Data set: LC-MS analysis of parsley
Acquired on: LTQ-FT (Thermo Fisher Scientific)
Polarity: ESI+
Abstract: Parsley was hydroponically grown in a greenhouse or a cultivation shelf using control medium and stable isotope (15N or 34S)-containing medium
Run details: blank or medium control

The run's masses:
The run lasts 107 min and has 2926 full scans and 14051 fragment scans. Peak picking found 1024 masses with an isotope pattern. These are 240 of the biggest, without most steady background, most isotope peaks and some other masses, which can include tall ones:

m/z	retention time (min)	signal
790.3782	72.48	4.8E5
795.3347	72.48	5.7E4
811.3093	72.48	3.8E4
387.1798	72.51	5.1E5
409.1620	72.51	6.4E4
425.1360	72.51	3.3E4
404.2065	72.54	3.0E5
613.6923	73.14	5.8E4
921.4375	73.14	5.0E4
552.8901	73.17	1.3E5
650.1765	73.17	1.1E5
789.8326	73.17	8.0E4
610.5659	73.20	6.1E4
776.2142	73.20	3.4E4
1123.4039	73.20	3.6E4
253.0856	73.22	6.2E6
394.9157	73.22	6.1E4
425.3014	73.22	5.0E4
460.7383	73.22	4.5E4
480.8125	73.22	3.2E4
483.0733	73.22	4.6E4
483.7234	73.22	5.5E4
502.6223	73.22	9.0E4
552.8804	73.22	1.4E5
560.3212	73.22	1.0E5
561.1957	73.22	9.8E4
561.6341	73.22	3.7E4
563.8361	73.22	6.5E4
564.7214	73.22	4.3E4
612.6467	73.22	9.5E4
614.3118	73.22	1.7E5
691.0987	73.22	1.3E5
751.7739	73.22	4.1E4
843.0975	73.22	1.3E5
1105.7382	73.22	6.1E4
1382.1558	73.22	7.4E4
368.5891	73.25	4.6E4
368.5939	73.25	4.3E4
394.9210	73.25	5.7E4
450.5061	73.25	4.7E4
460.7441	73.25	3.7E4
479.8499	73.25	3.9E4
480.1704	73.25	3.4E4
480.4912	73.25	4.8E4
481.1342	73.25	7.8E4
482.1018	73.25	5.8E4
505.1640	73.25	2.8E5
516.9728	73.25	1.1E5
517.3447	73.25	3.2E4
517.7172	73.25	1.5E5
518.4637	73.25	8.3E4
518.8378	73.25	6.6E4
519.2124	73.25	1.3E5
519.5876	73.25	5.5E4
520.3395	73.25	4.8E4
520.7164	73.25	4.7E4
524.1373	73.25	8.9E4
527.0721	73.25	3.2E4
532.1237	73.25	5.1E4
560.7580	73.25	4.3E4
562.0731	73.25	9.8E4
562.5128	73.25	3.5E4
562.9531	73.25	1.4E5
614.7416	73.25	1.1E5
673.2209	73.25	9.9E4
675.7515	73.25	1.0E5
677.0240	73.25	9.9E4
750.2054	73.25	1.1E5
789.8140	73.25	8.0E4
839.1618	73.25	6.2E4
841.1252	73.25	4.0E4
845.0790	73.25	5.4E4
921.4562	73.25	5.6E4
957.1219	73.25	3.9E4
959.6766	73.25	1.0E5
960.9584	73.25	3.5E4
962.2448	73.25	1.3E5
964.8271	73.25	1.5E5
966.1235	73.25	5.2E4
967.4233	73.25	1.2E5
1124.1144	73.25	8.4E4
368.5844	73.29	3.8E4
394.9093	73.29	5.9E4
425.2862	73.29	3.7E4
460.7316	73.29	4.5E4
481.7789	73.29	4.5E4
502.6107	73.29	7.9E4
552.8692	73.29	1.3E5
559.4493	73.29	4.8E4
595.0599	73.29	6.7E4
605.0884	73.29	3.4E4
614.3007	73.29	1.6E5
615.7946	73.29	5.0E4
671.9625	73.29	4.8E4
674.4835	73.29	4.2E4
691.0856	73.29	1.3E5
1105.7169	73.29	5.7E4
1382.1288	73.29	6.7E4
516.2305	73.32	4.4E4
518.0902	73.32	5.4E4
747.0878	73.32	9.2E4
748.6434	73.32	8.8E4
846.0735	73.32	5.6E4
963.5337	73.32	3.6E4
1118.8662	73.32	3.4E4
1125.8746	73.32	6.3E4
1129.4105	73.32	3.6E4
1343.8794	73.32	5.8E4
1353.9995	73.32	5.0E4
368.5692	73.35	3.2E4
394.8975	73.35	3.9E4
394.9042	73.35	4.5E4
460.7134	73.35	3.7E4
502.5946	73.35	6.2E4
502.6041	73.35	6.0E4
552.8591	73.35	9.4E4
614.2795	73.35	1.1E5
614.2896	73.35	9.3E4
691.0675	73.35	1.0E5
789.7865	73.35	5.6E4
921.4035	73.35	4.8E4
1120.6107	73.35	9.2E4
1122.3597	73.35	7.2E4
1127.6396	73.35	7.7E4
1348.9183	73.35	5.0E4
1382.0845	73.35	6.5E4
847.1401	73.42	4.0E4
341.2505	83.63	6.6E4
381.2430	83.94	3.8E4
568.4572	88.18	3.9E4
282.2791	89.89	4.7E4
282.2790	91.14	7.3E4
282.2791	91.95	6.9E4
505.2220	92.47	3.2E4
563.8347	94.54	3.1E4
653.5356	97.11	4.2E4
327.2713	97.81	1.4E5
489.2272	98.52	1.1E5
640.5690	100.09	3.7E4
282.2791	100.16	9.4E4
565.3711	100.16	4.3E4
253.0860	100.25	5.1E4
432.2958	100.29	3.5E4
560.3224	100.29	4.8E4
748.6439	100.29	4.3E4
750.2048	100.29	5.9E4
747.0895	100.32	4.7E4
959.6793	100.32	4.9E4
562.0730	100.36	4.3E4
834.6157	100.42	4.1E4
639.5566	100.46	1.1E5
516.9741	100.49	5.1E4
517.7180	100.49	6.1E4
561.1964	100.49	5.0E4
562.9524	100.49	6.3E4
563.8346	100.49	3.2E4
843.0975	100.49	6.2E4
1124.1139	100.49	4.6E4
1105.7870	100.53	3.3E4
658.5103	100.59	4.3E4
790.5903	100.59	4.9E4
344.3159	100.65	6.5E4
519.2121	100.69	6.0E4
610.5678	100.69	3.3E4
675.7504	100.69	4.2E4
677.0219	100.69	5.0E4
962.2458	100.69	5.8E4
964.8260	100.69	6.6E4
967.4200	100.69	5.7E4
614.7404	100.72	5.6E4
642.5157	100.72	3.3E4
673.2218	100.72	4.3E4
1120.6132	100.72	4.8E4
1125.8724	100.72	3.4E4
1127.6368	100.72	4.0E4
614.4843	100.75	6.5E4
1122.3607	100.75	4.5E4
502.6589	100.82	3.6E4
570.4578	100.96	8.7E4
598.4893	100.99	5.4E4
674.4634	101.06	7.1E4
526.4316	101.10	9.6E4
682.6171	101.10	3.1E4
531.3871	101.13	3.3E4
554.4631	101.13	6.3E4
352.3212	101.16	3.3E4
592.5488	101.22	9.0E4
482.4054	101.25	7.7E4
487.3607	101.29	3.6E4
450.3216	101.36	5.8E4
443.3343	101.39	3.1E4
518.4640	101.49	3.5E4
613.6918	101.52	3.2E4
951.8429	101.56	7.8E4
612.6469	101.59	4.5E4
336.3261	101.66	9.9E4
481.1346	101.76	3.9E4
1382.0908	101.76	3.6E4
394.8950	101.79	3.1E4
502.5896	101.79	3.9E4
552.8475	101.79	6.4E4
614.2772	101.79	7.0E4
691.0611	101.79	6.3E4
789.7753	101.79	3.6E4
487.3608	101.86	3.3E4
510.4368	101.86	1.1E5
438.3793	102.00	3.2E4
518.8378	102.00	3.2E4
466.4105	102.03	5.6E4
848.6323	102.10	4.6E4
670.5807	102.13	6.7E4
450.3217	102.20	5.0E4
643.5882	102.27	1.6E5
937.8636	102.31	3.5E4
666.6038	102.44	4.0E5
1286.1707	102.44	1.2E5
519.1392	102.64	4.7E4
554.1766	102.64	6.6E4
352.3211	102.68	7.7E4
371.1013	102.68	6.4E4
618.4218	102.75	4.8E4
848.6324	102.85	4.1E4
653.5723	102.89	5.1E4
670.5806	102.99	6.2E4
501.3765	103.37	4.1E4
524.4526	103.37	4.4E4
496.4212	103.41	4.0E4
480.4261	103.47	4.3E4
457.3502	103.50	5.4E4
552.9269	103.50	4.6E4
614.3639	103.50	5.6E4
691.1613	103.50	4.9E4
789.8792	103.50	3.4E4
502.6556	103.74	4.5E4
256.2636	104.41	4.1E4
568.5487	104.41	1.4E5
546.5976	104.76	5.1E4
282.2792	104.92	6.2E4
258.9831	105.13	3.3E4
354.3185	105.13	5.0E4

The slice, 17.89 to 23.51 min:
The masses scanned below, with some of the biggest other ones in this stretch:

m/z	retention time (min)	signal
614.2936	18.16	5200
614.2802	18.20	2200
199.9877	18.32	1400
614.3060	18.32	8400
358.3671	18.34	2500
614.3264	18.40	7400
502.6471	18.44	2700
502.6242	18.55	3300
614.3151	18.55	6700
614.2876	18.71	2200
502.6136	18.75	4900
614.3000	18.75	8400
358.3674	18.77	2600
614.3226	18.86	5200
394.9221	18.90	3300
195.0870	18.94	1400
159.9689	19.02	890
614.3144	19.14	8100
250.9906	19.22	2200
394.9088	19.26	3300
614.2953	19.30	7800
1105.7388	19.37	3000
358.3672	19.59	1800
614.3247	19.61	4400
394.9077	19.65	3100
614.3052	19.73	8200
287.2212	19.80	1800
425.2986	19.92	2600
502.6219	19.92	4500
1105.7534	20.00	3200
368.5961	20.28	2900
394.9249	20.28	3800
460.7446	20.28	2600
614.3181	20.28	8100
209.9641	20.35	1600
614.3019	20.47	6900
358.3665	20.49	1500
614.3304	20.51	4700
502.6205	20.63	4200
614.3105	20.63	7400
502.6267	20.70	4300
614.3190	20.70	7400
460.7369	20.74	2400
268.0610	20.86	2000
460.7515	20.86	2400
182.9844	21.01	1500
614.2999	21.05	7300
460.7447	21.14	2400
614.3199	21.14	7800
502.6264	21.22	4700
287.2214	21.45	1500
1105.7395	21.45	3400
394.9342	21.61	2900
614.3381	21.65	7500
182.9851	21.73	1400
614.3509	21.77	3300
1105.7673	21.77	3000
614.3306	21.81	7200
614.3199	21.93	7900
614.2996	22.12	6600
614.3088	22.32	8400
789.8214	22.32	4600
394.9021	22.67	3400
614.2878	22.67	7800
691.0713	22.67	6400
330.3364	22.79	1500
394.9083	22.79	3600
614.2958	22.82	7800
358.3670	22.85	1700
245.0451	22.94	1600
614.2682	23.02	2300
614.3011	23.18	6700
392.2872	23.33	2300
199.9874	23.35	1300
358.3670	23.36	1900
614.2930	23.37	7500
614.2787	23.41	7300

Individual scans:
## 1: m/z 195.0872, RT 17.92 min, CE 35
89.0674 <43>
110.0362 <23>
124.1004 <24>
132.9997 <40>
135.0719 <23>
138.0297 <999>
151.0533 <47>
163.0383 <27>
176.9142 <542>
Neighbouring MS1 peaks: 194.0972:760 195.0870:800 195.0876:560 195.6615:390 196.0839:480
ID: Tentative composition C8H11N4O2+. Confidence 0.53. The spectrum may be mixed.

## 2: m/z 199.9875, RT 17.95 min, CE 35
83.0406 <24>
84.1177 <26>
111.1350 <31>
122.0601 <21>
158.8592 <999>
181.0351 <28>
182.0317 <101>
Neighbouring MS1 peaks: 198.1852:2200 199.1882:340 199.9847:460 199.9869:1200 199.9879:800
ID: Reads as inorganic or metal-containing ion. Confidence 0.80. The spectrum may be mixed.

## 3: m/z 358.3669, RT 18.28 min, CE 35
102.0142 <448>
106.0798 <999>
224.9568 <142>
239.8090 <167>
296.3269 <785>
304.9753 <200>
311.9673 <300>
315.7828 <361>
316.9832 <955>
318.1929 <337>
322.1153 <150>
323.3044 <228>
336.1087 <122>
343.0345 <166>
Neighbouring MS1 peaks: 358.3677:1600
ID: Ion formula C22H48NO2+; adduct and structure open. A better scan would help confirm this. Some main peaks are unassigned, so the spectrum may be mixed.

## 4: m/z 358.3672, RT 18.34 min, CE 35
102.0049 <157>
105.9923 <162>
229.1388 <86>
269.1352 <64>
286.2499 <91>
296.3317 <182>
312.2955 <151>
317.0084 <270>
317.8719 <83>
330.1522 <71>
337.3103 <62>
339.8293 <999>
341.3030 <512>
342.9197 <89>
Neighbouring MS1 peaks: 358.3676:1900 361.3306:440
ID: Tentative composition C22H48NO2+. Some main peaks are unassigned, so the spectrum may be mixed.

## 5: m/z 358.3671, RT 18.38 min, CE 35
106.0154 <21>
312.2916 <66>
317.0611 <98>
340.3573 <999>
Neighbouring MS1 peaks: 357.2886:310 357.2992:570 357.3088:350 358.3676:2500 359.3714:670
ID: Ion formula C22H48NO2+; adduct and structure open. Confidence 0.99.

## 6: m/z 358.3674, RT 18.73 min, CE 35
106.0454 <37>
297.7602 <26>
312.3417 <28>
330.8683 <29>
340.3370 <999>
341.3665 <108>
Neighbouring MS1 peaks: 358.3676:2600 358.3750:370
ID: Tentative composition C22H48NO2+. Some main peaks are unassigned, so the spectrum may be mixed.

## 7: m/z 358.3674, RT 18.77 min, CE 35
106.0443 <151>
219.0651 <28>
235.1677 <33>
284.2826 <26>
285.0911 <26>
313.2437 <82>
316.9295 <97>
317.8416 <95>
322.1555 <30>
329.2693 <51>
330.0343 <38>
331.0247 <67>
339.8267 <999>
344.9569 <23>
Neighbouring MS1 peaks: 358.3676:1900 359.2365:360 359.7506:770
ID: Tentative composition C22H48NO2+. Some main peaks are unassigned, so the spectrum may be mixed.

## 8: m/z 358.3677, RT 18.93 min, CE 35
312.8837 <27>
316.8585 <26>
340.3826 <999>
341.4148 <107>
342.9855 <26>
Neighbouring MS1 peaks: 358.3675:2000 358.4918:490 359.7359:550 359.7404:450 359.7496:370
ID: Tentative composition C22H48NO2+. Some main peaks are unassigned, so the spectrum may be mixed.

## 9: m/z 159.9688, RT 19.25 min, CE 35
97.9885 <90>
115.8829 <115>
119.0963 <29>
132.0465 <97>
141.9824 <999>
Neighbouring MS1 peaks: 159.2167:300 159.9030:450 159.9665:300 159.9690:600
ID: Reads as inorganic or metal-containing ion. Confidence 0.65. The spectrum may be mixed.

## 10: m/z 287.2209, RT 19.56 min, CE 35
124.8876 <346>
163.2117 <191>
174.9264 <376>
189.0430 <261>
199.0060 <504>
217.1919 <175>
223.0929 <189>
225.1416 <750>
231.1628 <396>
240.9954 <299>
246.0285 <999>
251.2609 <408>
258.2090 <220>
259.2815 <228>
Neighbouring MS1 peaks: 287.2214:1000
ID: No annotation.

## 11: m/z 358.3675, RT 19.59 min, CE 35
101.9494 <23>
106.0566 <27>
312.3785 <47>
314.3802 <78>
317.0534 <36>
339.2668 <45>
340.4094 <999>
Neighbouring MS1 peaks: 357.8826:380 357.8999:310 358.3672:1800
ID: Tentative composition C22H48NO2+. Some main peaks are unassigned, so the spectrum may be mixed.

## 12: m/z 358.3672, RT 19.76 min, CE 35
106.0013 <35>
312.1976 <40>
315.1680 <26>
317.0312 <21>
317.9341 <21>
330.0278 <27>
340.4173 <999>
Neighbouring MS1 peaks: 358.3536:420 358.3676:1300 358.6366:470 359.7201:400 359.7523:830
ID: Tentative composition C22H48NO2+. Some main peaks are unassigned, so the spectrum may be mixed.

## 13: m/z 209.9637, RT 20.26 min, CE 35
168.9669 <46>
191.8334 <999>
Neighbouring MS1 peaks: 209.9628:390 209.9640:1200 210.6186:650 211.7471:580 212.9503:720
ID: Reads as inorganic or metal-containing ion. Confidence 0.65.

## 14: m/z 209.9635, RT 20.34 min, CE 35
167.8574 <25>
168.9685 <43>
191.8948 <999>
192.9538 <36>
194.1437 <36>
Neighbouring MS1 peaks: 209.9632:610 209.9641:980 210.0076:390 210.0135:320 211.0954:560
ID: Reads as inorganic or metal-containing ion. Confidence 0.65. The spectrum may be mixed.

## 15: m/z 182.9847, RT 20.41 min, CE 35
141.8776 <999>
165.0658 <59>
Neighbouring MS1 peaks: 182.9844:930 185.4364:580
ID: Reads as inorganic or metal-containing ion. Confidence 0.65.

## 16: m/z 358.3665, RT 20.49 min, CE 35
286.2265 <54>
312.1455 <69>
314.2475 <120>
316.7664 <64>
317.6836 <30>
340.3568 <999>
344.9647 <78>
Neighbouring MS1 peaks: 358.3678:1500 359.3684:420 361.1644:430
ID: Losses from the precursor: H2O to 340.3568. Candidate ion formulas, none certain: C22H48NO2+, score 0.84. If right, neutral C22H47NO2, [M+H]+.

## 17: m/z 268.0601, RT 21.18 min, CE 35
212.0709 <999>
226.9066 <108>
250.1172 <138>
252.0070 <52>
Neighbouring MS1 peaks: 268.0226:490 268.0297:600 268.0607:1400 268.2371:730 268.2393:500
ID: Candidate ion formulas, none certain: C15H10NO4+, score 0.45. The spectrum may be mixed.

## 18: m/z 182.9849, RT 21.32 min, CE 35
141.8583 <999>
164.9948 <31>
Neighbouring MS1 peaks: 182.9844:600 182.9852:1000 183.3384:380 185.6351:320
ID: Reads as inorganic or metal-containing ion. Confidence 0.80.

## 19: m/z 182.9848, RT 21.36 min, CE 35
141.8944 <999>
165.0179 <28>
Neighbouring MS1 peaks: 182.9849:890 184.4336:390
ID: Reads as inorganic or metal-containing ion. A better scan would help confirm this. Confidence 0.78.

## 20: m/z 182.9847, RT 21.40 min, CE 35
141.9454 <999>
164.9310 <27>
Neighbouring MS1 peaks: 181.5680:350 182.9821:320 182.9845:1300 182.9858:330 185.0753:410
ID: Reads as inorganic or metal-containing ion. A better scan would help confirm this. Confidence 0.78.

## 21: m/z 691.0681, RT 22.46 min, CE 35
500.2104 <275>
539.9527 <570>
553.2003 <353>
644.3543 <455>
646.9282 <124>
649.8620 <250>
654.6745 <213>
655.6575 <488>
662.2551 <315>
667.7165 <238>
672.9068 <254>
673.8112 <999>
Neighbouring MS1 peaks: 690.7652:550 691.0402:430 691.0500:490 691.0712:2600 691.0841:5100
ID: Reads as inorganic or metal-containing ion. Confidence 0.65. The spectrum may be mixed.

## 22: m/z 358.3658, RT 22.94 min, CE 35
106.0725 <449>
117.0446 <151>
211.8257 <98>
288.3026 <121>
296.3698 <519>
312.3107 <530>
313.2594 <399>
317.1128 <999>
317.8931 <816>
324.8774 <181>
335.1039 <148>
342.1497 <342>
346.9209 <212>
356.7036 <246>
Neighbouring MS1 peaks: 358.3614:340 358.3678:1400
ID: Small ions: 117.0446 C7H5N2+.

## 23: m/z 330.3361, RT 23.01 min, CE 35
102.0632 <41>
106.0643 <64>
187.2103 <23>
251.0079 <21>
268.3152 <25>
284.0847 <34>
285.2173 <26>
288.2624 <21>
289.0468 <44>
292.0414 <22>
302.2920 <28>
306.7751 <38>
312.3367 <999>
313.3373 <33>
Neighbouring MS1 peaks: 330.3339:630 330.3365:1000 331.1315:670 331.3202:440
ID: Tentative composition C20H44NO2+. Some main peaks are unassigned, so the spectrum may be mixed. The spectrum may be mixed.

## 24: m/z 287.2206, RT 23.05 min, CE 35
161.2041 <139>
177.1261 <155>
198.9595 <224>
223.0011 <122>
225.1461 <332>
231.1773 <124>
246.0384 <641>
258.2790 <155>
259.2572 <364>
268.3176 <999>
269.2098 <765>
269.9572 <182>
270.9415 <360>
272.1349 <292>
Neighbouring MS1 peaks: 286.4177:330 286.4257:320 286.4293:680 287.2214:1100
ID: Losses from the precursor: H2O to 269.2098.

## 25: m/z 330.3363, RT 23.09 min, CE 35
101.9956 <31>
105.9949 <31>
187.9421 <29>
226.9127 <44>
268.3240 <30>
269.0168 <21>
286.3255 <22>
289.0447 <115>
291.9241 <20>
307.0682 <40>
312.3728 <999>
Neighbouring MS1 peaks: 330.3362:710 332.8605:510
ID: Tentative composition C20H44NO2+. Some main peaks are unassigned, so the spectrum may be mixed.

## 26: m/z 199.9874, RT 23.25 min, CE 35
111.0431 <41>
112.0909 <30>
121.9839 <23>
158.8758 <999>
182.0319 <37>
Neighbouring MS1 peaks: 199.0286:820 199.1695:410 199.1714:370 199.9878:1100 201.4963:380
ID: Reads as inorganic or metal-containing ion. Confidence 0.80.

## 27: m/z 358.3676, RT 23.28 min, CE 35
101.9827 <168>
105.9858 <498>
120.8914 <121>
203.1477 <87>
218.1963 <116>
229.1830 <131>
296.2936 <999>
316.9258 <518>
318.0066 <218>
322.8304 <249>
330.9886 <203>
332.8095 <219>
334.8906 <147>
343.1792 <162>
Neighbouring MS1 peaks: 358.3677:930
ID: Ion formula C22H48NO2+; adduct and structure open. Some main peaks are unassigned, so the spectrum may be mixed.

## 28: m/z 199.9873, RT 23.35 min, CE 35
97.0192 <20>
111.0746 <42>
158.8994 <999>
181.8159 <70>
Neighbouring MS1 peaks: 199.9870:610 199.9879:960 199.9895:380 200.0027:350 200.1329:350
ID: Reads as inorganic or metal-containing ion. A better scan would help confirm this. Confidence 0.78. The spectrum may be mixed.

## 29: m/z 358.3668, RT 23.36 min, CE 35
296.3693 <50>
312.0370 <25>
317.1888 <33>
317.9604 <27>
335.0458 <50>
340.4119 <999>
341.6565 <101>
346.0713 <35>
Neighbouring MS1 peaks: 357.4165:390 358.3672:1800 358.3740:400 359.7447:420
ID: Tentative composition C22H48NO2+. A better scan would help confirm this. Some main peaks are unassigned, so the spectrum may be mixed.

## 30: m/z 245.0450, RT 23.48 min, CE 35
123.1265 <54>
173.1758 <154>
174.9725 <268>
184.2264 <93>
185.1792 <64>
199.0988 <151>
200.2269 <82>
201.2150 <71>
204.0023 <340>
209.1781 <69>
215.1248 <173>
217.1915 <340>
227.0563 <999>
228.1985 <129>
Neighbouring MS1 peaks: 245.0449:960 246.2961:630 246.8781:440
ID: Not annotated.

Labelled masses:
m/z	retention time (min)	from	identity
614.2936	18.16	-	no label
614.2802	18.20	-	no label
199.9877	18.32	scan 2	probably an inorganic or metal-containing ion
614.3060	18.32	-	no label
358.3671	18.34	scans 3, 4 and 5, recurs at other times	probably C22H48NO2+ (the spectrum may be mixed) (perhaps background, or a peak's tail)
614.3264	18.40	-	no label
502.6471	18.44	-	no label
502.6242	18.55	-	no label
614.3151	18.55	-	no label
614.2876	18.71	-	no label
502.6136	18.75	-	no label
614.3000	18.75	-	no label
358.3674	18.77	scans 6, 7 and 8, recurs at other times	tentatively C22H48NO2+ (the spectrum may be mixed) (perhaps background, or a peak's tail)
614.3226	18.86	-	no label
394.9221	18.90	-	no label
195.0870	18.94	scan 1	tentatively C8H11N4O2+ (the spectrum may be mixed)
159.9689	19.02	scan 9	probably an inorganic or metal-containing ion
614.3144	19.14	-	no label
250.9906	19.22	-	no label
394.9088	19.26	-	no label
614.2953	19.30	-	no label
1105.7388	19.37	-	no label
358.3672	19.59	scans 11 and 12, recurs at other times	tentatively C22H48NO2+ (the spectrum may be mixed) (perhaps background, or a peak's tail)
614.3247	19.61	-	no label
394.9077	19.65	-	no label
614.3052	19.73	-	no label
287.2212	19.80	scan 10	no label
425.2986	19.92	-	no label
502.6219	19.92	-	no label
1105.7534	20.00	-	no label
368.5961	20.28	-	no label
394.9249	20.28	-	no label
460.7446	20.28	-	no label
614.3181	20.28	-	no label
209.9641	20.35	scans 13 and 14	probably an inorganic or metal-containing ion
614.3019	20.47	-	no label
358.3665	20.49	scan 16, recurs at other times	no label (perhaps background, or a peak's tail)
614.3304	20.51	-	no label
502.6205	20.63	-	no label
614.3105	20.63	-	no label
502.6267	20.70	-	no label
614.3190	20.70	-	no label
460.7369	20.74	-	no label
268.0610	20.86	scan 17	no label
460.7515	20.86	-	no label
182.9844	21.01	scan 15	probably an inorganic or metal-containing ion
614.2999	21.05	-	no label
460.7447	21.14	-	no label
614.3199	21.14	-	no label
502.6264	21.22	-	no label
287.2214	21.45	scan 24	no label
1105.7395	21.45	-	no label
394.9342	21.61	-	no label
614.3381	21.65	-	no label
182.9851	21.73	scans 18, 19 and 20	probably an inorganic or metal-containing ion
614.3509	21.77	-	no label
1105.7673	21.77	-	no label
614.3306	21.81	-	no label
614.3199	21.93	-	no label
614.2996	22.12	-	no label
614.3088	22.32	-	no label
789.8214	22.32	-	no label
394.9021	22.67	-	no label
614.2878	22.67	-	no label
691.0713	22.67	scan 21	probably an inorganic or metal-containing ion
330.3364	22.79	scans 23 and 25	tentatively C20H44NO2+ (the spectrum may be mixed)
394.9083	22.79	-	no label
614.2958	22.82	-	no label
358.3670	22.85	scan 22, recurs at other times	no label (perhaps background, or a peak's tail)
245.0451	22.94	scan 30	no label
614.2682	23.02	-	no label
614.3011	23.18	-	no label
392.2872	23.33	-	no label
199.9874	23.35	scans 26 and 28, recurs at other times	probably an inorganic or metal-containing ion (perhaps background, or a peak's tail)
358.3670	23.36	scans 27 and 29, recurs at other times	probably C22H48NO2+ (the spectrum may be mixed) (perhaps background, or a peak's tail)
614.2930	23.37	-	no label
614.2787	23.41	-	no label